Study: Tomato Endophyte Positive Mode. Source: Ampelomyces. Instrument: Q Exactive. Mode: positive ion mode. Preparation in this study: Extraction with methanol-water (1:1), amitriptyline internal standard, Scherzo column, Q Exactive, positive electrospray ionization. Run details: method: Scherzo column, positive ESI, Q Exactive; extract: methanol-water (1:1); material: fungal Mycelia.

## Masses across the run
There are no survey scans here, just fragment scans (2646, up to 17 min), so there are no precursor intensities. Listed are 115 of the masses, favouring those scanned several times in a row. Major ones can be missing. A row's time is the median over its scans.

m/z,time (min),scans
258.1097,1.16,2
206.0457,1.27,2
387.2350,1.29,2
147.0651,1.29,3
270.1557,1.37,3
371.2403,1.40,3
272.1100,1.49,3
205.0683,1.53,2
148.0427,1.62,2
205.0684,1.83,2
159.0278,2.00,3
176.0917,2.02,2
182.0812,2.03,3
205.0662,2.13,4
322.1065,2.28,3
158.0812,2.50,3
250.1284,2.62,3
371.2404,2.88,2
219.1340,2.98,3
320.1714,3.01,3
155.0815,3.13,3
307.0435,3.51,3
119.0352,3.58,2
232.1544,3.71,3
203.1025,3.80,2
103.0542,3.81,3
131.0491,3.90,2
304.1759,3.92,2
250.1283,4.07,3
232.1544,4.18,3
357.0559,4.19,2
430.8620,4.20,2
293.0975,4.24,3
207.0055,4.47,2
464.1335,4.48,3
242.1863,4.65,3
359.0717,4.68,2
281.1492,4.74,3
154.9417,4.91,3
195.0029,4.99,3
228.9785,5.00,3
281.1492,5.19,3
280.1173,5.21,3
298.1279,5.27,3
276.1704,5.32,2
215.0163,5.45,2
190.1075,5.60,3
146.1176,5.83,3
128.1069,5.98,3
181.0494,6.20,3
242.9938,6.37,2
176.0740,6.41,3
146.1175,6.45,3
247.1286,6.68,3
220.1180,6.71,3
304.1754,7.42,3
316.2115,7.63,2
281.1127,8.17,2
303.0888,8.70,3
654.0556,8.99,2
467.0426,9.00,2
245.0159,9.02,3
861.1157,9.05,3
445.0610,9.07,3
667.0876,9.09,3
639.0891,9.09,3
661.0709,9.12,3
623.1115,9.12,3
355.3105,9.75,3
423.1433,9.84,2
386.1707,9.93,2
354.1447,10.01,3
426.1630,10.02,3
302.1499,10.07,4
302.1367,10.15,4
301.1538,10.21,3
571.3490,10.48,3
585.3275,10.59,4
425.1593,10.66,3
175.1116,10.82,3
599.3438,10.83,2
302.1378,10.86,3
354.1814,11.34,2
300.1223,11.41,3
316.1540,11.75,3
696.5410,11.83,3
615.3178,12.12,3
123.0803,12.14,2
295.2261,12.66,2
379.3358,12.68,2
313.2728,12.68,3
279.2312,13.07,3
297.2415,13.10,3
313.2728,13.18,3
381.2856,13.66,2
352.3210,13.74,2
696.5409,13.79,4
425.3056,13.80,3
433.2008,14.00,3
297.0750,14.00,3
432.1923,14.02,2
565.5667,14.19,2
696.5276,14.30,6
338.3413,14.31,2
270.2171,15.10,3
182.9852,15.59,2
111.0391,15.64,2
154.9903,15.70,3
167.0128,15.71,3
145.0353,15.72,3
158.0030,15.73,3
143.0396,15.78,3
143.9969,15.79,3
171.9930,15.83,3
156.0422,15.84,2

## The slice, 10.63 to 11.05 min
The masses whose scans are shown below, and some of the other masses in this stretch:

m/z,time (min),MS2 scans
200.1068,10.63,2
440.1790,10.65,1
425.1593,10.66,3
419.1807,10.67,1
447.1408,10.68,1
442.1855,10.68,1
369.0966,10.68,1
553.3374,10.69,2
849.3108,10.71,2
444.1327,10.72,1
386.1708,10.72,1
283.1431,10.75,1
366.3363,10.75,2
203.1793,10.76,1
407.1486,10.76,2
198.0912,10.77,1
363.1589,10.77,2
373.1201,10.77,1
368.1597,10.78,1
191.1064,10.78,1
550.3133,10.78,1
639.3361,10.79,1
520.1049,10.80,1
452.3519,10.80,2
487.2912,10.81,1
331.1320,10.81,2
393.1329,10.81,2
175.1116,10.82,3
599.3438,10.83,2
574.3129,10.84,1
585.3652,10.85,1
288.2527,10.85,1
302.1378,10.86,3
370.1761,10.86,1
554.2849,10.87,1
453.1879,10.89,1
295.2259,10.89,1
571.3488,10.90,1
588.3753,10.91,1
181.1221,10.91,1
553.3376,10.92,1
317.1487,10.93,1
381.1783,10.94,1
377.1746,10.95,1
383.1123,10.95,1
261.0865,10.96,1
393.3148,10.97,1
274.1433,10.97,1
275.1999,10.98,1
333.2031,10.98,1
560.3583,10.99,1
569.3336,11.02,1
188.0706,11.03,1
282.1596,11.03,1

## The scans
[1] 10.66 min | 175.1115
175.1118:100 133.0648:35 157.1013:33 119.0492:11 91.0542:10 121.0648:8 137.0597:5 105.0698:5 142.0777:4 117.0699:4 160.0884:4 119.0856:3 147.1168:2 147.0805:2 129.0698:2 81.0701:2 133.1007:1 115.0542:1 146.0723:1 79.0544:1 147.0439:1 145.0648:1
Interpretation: Composition C12H15O+; not identified further.
Assigned peaks: 81.0701 C6H9+ (loss of C6H6O); 91.0542 C7H7+ (loss of C5H8O); 105.0698 C8H9+ (loss of C4H6O); 117.0699 C9H9+ (loss of C3H6O); 119.0492 C8H7O+ (loss of C4H8); 119.0856 C9H11+ (loss of C3H4O); 121.0648 C8H9O+ (loss of C4H6); 129.0698 C10H9+ (loss of C2H6O); 133.0648 C9H9O+ (loss of C3H6); 142.0777 C11H10+•; 147.0805 C10H11O+ (loss of C2H4); 147.1168 C11H15+ (loss of CO); 157.1013 C12H13+ (loss of H2O); 160.0884 C11H12O+•; 175.1118 C12H15O+ precursor

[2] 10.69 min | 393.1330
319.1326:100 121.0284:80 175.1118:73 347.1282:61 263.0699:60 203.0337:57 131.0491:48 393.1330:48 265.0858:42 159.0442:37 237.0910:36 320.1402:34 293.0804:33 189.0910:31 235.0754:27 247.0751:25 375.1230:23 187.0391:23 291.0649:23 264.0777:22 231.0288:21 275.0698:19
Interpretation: Composition C23H21O6+; not identified further.
Assigned peaks: 121.0284 C7H5O2+; 131.0491 C9H7O+; 159.0442 C10H7O2+; 175.1118 C12H15O+; 187.0391 C11H7O3+; 189.0910 C12H13O2+; 203.0337 C11H7O4+; 231.0288 C12H7O5+; 235.0754 C16H11O2+; 237.0910 C16H13O2+; 247.0751 C17H11O2+; 263.0699 C17H11O3+; 264.0777 C17H12O3+•; 265.0858 C17H13O3+; 275.0698 C18H11O3+; 291.0649 C18H11O4+; 293.0804 C18H13O4+; 319.1326 C21H19O3+ (loss of C2H2O3); 320.1402 C21H20O3+•; 347.1282 C22H19O4+ (loss of CH2O2); 375.1230 C23H19O5+ (loss of H2O); 393.1330 C23H21O6+ precursor

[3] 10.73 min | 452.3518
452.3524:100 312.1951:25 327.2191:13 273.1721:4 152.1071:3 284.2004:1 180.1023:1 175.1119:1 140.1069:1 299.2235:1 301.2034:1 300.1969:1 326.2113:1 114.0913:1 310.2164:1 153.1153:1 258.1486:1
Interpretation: Tentative composition C30H46NO2+. Another ion of the same compound would help confirm this.
Assigned peaks: 152.1071 C9H14NO+; 273.1721 C17H23NO2+•; 284.2004 C19H26NO+; 312.1951 C20H26NO2+; 327.2191 C21H29NO2+•; 452.3524 C30H46NO2+ precursor

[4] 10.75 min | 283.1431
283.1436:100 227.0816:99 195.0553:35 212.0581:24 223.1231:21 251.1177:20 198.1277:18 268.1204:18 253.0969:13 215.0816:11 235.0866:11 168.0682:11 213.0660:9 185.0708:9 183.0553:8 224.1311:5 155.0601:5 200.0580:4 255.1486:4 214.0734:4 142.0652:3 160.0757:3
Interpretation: Tentative composition C17H19N2O2+.
Assigned peaks: 155.0601 C10H7N2+; 168.0682 C11H8N2+•; 183.0553 C11H7N2O+; 185.0708 C11H9N2O+ (loss of C6H10O); 195.0553 C12H7N2O+ (loss of C5H12O); 198.1277 C14H16N+ (loss of C3H3NO2); 212.0581 C12H8N2O2+•; 213.0660 C12H9N2O2+ (loss of C5H10); 215.0816 C12H11N2O2+ (loss of C5H8); 223.1231 C15H15N2+ (loss of C2H4O2); 227.0816 C13H11N2O2+ (loss of C4H8); 235.0866 C15H11N2O+; 251.1177 C16H15N2O+ (loss of CH4O); 253.0969 C15H13N2O2+ (loss of C2H6); 268.1204 C16H16N2O2+•; 283.1436 C17H19N2O2+ precursor

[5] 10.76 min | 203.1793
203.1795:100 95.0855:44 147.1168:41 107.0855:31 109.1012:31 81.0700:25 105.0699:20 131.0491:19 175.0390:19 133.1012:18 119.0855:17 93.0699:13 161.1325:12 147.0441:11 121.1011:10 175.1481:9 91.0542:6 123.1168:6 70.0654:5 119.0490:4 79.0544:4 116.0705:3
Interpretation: Precursor ion composition C15H23+; no structure assigned.
Assigned peaks: 79.0544 C6H7+; 81.0700 C6H9+; 91.0542 C7H7+; 93.0699 C7H9+; 95.0855 C7H11+; 105.0699 C8H9+ (loss of C7H14); 107.0855 C8H11+ (loss of C7H12); 109.1012 C8H13+ (loss of C7H10); 119.0855 C9H11+ (loss of C6H12); 121.1011 C9H13+ (loss of C6H10); 123.1168 C9H15+ (loss of C6H8); 133.1012 C10H13+ (loss of C5H10); 147.1168 C11H15+ (loss of C4H8); 161.1325 C12H17+ (loss of C3H6); 175.1481 C13H19+ (loss of C2H4); 203.1795 C15H23+ precursor

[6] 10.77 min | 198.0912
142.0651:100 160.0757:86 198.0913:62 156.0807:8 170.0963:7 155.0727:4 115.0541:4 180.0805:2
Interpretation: C13H12NO+; most likely C13H11NO as [M+H]+. No structure assigned. Class: Quinolines and derivatives.
Assigned peaks: 142.0651 C10H8N+ (loss of C3H4O); 156.0807 C11H10N+ (loss of C2H2O); 160.0757 C10H10NO+ (loss of C3H2); 170.0963 C12H12N+ (loss of CO); 198.0913 C13H12NO+ precursor

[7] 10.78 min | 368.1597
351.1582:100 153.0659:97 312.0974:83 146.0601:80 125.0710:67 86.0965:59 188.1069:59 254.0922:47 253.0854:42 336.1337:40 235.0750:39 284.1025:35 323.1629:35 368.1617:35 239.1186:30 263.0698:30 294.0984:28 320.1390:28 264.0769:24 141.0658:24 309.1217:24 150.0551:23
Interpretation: C20H22N3O4+; most likely C20H21N3O4 as [M+H]+. No structure assigned.
Assigned peaks: 86.0965 C5H12N+; 125.0710 C6H9N2O+; 141.0658 C6H9N2O2+; 146.0601 C9H8NO+; 150.0551 C8H8NO2+; 153.0659 C7H9N2O2+; 188.1069 C12H14NO+; 235.0750 C16H11O2+; 239.1186 C15H15N2O+; 253.0854 C16H13O3+; 254.0922 C14H12N3O2+; 263.0698 C17H11O3+; 264.0769 C15H10N3O2+; 284.1025 C15H14N3O3+ (loss of C5H8O); 312.0974 C16H14N3O4+ (loss of C4H8); 320.1390 C19H18N3O2+ (loss of CH4O2); 323.1629 C19H21N3O2+•; 336.1337 C19H18N3O3+ (loss of CH4O); 351.1582 C20H21N3O3+•; 368.1617 C20H22N3O4+ precursor

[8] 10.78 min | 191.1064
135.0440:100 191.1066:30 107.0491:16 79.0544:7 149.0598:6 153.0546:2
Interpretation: Composition C12H15O2+; not identified further.
Assigned peaks: 79.0544 C6H7+; 107.0491 C7H7O+ (loss of C5H8O); 135.0440 C8H7O2+ (loss of C4H8); 149.0598 C9H9O2+ (loss of C3H6); 191.1066 C12H15O2+ precursor

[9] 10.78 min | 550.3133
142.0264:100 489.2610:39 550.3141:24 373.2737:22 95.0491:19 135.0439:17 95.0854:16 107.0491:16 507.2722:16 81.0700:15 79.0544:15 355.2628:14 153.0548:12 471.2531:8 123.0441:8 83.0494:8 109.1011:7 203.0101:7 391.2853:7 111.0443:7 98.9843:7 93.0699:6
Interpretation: C26H49NO9P+; most likely C26H48NO9P as [M+H]+. No structure assigned.
Assigned peaks: 79.0544 C6H7+; 81.0700 C6H9+; 83.0494 C5H7O+; 93.0699 C7H9+; 95.0491 C6H7O+; 95.0854 C7H11+; 98.9843 H4O4P+; 107.0491 C7H7O+; 109.1011 C8H13+; 111.0443 C6H7O2+; 123.0441 C7H7O2+; 135.0439 C8H7O2+; 142.0264 C2H9NO4P+; 153.0548 C8H9O3+; 203.0101 C7H8O5P+; 355.2628 C24H35O2+; 373.2737 C24H37O3+; 391.2853 C24H39O4+; 489.2610 C24H42O8P+ (loss of C2H7NO); 507.2722 C24H44O9P+ (loss of C2H5N); 550.3141 C26H49NO9P+ precursor

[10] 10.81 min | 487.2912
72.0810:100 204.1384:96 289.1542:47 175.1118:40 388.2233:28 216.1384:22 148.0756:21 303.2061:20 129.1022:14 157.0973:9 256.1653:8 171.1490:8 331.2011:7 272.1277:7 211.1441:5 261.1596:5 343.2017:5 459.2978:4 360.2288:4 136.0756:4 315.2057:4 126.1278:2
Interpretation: C26H39N4O5+; most likely C26H38N4O5 as [M+H]+. No structure assigned.
Structure candidates for C26H38N4O5 [M+H]+, most likely first: 0.18 CC(C)=CCc1cc(CC2NC(=O)C(C(C)C)NC(=O)C(C(C)C)NC(=O)CNC2=O)ccc1O (in silico); 0.82 not listed
Assigned peaks: 72.0810 C4H10N+; 129.1022 C6H13N2O+; 148.0756 C9H10NO+; 157.0973 C7H13N2O2+; 171.1490 C9H19N2O+; 175.1118 C12H15O+; 204.1384 C13H18NO+; 211.1441 C11H19N2O2+; 216.1384 C14H18NO+; 256.1653 C12H22N3O3+; 261.1596 C15H21N2O2+; 272.1277 C16H18NO3+; 289.1542 C16H21N2O3+; 303.2061 C18H27N2O2+; 331.2011 C19H27N2O3+; 343.2017 C20H27N2O3+; 388.2233 C21H30N3O4+ (loss of C5H9NO); 459.2978 C25H39N4O4+ (loss of CO)

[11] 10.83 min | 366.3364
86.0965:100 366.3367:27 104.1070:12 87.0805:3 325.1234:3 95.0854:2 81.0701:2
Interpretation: C23H44NO2+; most likely C23H43NO2 as [M+H]+. No structure assigned. Class: Fatty Acyls.
Structure candidates for C23H43NO2 [M+H]+, most likely first: 0.15 CCCCCC=CCC=CCCCCCCCC(=O)OCCCCCN (in silico); 0.06 CCCCCC=CCC=CCCCCCCCC(=O)NCCCCCO (in silico); 0.79 not listed
Assigned peaks: 86.0965 C5H12N+; 104.1070 C5H14NO+; 366.3367 C23H44NO2+ precursor

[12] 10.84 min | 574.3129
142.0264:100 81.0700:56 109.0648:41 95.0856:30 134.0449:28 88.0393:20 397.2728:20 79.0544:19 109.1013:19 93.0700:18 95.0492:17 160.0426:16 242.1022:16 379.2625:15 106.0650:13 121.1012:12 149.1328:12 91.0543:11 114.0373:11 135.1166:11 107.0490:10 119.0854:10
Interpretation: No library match. Candidate ion formulas, none certain: C30H44N3O8+, score 0.53. Top candidate: [M+H]+ of C30H43N3O8. Assuming C30H44N3O8+: fragment formulas: 397.2728 C26H37O3+, 379.2625 C26H35O2+, 242.1022 C11H16NO5+, 149.1328 C11H17+, 135.1166 C10H15+, 134.0449 C4H8NO4+, 121.1012 C9H13+, 119.0854 C9H11+, 109.1013 C8H13+, 109.0648 C7H9O+, 107.0490 C7H7O+, 106.0650 C7H8N+, 95.0856 C7H11+, 95.0492 C6H7O+, 93.0700 C7H9+, 91.0543 C7H7+, 88.0393 C3H6NO2+, 81.0700 C6H9+, 79.0544 C6H7+.

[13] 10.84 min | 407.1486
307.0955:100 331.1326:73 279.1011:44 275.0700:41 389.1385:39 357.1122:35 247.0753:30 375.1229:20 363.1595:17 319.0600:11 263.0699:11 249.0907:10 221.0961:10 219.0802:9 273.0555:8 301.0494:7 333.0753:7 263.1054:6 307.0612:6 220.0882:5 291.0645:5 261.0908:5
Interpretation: C24H23O6+; most likely C24H22O6 as [M+H]+. No structure assigned.
Structure candidates for C24H24O7 [M+H-H2O]+, most likely first: 0.12 Butyrolactone I, COC(=O)C1(Cc2ccc(O)c(CC=C(C)C)c2)OC(=O)C(O)=C1c1ccc(O)cc1; 0.88 not listed
Assigned peaks: 219.0802 C16H11O+; 221.0961 C16H13O+; 247.0753 C17H11O2+; 249.0907 C17H13O2+; 261.0908 C18H13O2+; 263.0699 C17H11O3+; 275.0700 C18H11O3+; 279.1011 C18H15O3+; 291.0645 C18H11O4+; 307.0612 C18H11O5+; 307.0955 C19H15O4+; 319.0600 C19H11O5+ (loss of C5H12O); 331.1326 C22H19O3+ (loss of C2H4O3); 333.0753 C20H13O5+ (loss of C4H10O); 357.1122 C23H17O4+; 363.1595 C23H23O4+ (loss of CO2); 375.1229 C23H19O5+ (loss of CH4O); 389.1385 C24H21O5+ (loss of H2O)

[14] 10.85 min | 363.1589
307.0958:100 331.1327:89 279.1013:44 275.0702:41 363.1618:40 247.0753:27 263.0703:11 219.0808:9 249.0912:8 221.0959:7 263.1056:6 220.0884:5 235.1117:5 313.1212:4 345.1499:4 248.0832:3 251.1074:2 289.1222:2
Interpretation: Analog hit: Butyrolactone I | COC(=O)C1(Cc2ccc(O)c(CC=C(C)C)c2)OC(=O)C(O)=C1c1ccc(O)cc1 | [M+H-H2O]+ | delta -43.9898 | -CO2. That gives C23H23O4+. Treat the relationship as a lead only.
Assigned peaks: 219.0808 C16H11O+; 221.0959 C16H13O+; 235.1117 C17H15O+; 247.0753 C17H11O2+; 249.0912 C17H13O2+; 263.0703 C17H11O3+; 263.1056 C18H15O2+; 275.0702 C18H11O3+ (loss of C5H12O); 279.1013 C18H15O3+ (loss of C5H8O); 307.0958 C19H15O4+ (loss of C4H8); 313.1212 C22H17O2+; 331.1327 C22H19O3+ (loss of CH4O); 345.1499 C23H21O3+ (loss of H2O); 363.1618 C23H23O4+ precursor

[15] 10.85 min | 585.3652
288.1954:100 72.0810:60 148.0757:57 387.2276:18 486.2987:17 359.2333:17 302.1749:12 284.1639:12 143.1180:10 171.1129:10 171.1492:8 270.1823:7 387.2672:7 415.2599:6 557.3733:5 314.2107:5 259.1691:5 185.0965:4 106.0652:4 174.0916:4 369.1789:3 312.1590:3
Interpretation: Tentative composition C32H49N4O6+.
Assigned peaks: 72.0810 C4H10N+; 143.1180 C7H15N2O+; 148.0757 C9H10NO+; 171.1129 C8H15N2O2+; 171.1492 C9H19N2O+; 185.0965 C13H13O+; 259.1691 C17H23O2+; 284.1639 C18H22NO2+; 288.1954 C18H26NO2+; 302.1749 C18H24NO3+; 314.2107 C20H28NO2+; 359.2333 C21H31N2O3+; 387.2276 C22H31N2O4+; 387.2672 C28H35O+; 415.2599 C24H35N2O4+

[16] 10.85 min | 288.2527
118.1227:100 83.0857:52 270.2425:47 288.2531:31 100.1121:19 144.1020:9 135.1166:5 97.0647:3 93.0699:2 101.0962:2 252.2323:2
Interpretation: C16H34NO3+; most likely C16H33NO3 as [M+H]+. No structure assigned.
Assigned peaks: 83.0857 C6H11+; 100.1121 C6H14N+; 118.1227 C6H16NO+; 135.1166 C10H15+; 144.1020 C7H14NO2+; 270.2425 C16H32NO2+ (loss of H2O); 288.2531 C16H34NO3+ precursor

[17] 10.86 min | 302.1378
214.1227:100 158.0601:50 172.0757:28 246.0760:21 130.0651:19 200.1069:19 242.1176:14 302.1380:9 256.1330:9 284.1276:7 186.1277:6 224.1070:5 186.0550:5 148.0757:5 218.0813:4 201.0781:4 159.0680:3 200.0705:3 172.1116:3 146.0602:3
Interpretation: C17H20NO4+; most likely C17H19NO4 as [M+H]+. No structure assigned.
Assigned peaks: 130.0651 C9H8N+; 148.0757 C9H10NO+; 158.0601 C10H8NO+; 172.0757 C11H10NO+; 186.0550 C11H8NO2+; 186.1277 C13H16N+; 200.1069 C13H14NO+; 214.1227 C14H16NO+ (loss of C3H4O3); 224.1070 C15H14NO+ (loss of C2H6O3); 242.1176 C15H16NO2+ (loss of C2H4O2); 246.0760 C13H12NO4+ (loss of C4H8); 256.1330 C16H18NO2+ (loss of CH2O2); 284.1276 C17H18NO3+ (loss of H2O); 302.1380 C17H20NO4+ precursor

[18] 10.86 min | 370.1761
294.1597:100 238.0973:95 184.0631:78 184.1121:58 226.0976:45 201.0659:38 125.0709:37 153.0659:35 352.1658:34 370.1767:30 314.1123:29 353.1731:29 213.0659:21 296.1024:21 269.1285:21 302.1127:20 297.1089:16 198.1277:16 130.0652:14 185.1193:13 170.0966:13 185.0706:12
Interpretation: Tentative composition C20H24N3O4+.
Assigned peaks: 125.0709 C6H9N2O+; 130.0652 C9H8N+; 153.0659 C7H9N2O2+; 170.0966 C12H12N+; 184.0631 C11H8N2O+•; 184.1121 C13H14N+; 185.0706 C11H9N2O+; 185.1193 C13H15N+•; 198.1277 C14H16N+; 201.0659 C11H9N2O2+; 213.0659 C12H9N2O2+; 226.0976 C13H12N3O+; 238.0973 C14H12N3O+; 269.1285 C16H17N2O2+; 294.1597 C18H20N3O+ (loss of C2H4O3); 296.1024 C16H14N3O3+ (loss of C4H10O); 302.1127 C15H16N3O4+ (loss of C5H8); 314.1123 C16H16N3O4+ (loss of C4H8); 352.1658 C20H22N3O3+ (loss of H2O); 353.1731 C20H23N3O3+•; 370.1767 C20H24N3O4+ precursor

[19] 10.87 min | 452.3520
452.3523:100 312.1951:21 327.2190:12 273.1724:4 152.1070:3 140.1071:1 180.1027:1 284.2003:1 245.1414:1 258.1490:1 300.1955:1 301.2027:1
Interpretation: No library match. Candidate ion formulas, none certain: C30H46NO2+, score 0.89. Assuming C30H46NO2+: assigned product ions: 312.1951 C20H26NO2+, 180.1027 C10H14NO2+, 152.1070 C9H14NO+, 140.1071 C8H14NO+.

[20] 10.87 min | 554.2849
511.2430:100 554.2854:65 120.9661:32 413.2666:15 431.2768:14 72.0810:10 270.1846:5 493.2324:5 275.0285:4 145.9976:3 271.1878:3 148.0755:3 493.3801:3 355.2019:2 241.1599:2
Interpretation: C26H46NNaO8P+; most likely C26H46NO8P as [M+Na]+. No structure assigned.
Structure candidates for C26H46NO8P [M+Na]+, most likely first: 0.19 CC1CCCC=CCCCCCCCCC(O)CC2OC2C(OP(=O)(O)OCCN)CC=CC(=O)O1 (in silico); 0.81 not listed
Assigned peaks: 72.0810 C4H10N+; 270.1846 C18H24NO+; 493.2324 C24H39NaO7P+ (loss of C2H7NO); 511.2430 C24H41NaO8P+ (loss of C2H5N); 554.2854 C26H46NNaO8P+ precursor

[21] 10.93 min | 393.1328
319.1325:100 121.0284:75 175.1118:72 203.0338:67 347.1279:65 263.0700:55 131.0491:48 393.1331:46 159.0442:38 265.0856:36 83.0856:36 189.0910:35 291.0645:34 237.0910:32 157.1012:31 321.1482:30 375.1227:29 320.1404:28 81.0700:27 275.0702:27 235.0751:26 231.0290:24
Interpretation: Composition C23H21O6+; not identified further.
Assigned peaks: 81.0700 C6H9+; 83.0856 C6H11+; 121.0284 C7H5O2+; 131.0491 C9H7O+; 157.1012 C12H13+; 159.0442 C10H7O2+; 175.1118 C12H15O+; 189.0910 C12H13O2+; 203.0338 C11H7O4+; 231.0290 C12H7O5+; 235.0751 C16H11O2+; 237.0910 C16H13O2+; 263.0700 C17H11O3+; 265.0856 C17H13O3+; 275.0702 C18H11O3+; 291.0645 C18H11O4+; 319.1325 C21H19O3+ (loss of C2H2O3); 320.1404 C21H20O3+•; 321.1482 C21H21O3+ (loss of C2O3); 347.1279 C22H19O4+ (loss of CH2O2); 375.1227 C23H19O5+ (loss of H2O); 393.1331 C23H21O6+ precursor

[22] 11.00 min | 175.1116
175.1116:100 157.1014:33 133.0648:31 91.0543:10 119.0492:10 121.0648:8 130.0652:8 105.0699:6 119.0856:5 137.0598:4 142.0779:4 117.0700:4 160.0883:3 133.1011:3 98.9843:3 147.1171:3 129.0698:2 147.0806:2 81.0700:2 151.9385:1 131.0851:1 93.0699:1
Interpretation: Composition C12H15O+; not identified further.
Assigned peaks: 81.0700 C6H9+ (loss of C6H6O); 91.0543 C7H7+ (loss of C5H8O); 105.0699 C8H9+ (loss of C4H6O); 117.0700 C9H9+ (loss of C3H6O); 119.0492 C8H7O+ (loss of C4H8); 119.0856 C9H11+ (loss of C3H4O); 121.0648 C8H9O+ (loss of C4H6); 129.0698 C10H9+ (loss of C2H6O); 131.0851 C10H11+ (loss of C2H4O); 133.0648 C9H9O+ (loss of C3H6); 133.1011 C10H13+ (loss of C2H2O); 142.0779 C11H10+•; 147.0806 C10H11O+ (loss of C2H4); 147.1171 C11H15+ (loss of CO); 157.1014 C12H13+ (loss of H2O); 160.0883 C11H12O+•; 175.1116 C12H15O+ precursor

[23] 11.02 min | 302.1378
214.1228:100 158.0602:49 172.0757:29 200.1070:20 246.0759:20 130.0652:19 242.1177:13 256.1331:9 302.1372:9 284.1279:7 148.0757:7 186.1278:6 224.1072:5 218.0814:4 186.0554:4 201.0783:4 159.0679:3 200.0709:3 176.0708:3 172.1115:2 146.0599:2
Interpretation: C17H20NO4+; most likely C17H19NO4 as [M+H]+. No structure assigned.
Assigned peaks: 130.0652 C9H8N+; 148.0757 C9H10NO+; 158.0602 C10H8NO+; 172.0757 C11H10NO+; 186.0554 C11H8NO2+; 186.1278 C13H16N+; 200.1070 C13H14NO+; 214.1228 C14H16NO+ (loss of C3H4O3); 218.0814 C12H12NO3+ (loss of C5H8O); 224.1072 C15H14NO+ (loss of C2H6O3); 242.1177 C15H16NO2+ (loss of C2H4O2); 246.0759 C13H12NO4+ (loss of C4H8); 256.1331 C16H18NO2+ (loss of CH2O2); 284.1279 C17H18NO3+ (loss of H2O); 302.1372 C17H20NO4+ precursor

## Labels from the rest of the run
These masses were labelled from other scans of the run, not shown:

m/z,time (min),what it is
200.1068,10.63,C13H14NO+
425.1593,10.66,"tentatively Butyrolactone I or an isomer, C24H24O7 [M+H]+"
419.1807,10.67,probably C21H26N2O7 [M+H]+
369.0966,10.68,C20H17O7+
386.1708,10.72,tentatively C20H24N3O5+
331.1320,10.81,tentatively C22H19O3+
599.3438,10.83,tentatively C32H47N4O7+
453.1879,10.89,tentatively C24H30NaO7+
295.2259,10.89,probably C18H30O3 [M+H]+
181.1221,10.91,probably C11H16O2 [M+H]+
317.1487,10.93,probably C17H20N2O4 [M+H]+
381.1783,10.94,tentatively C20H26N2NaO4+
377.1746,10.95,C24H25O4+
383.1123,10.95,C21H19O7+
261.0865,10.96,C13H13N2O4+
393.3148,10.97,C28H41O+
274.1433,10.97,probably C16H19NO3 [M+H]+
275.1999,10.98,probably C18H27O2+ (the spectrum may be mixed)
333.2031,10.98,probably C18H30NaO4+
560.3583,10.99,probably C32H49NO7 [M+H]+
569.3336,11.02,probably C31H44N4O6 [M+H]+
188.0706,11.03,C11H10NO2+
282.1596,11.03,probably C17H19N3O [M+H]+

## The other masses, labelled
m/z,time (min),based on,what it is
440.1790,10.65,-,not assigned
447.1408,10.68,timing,probably [M+Na]+ of the molecule that gives 425.1593 (tentatively Butyrolactone I or an isomer)
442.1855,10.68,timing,probably [M+NH4]+ of the molecule that gives 425.1593 (tentatively Butyrolactone I or an isomer)
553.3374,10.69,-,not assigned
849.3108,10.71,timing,probably [2M+H]+ of the molecule that gives 425.1593 (tentatively Butyrolactone I or an isomer)
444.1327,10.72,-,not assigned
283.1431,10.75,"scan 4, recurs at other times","tentatively C17H19N2O2+ (perhaps background, or a peak's tail)"
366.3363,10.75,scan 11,probably C23H43NO2 [M+H]+
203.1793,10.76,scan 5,C15H23+
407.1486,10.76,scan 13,probably C24H22O6 [M+H]+
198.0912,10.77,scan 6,probably C13H11NO [M+H]+
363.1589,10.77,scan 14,C23H23O4+
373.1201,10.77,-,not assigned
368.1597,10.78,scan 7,probably C20H21N3O4 [M+H]+
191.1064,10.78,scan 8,C12H15O2+
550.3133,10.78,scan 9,probably C26H48NO9P [M+H]+
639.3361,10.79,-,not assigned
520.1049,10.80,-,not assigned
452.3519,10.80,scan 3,tentatively C30H46NO2+
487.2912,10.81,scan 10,probably C26H38N4O5 [M+H]+
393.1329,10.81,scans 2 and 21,C23H21O6+
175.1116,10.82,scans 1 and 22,C12H15O+
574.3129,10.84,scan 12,not assigned
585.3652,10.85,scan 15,tentatively C32H49N4O6+
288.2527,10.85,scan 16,probably C16H33NO3 [M+H]+
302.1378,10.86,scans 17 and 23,probably C17H19NO4 [M+H]+
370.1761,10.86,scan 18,tentatively C20H24N3O4+
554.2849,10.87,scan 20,probably C26H46NO8P [M+Na]+
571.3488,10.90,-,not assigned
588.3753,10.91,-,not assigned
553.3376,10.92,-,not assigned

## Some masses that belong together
- At 10.66 min, 4 masses probably come from one molecule, tentatively Butyrolactone I or an isomer (C24H24O7): 425.1593 [M+H]+, 447.1408 [M+Na]+, 442.1855 [M+NH4]+ and 849.3108 [2M+H]+.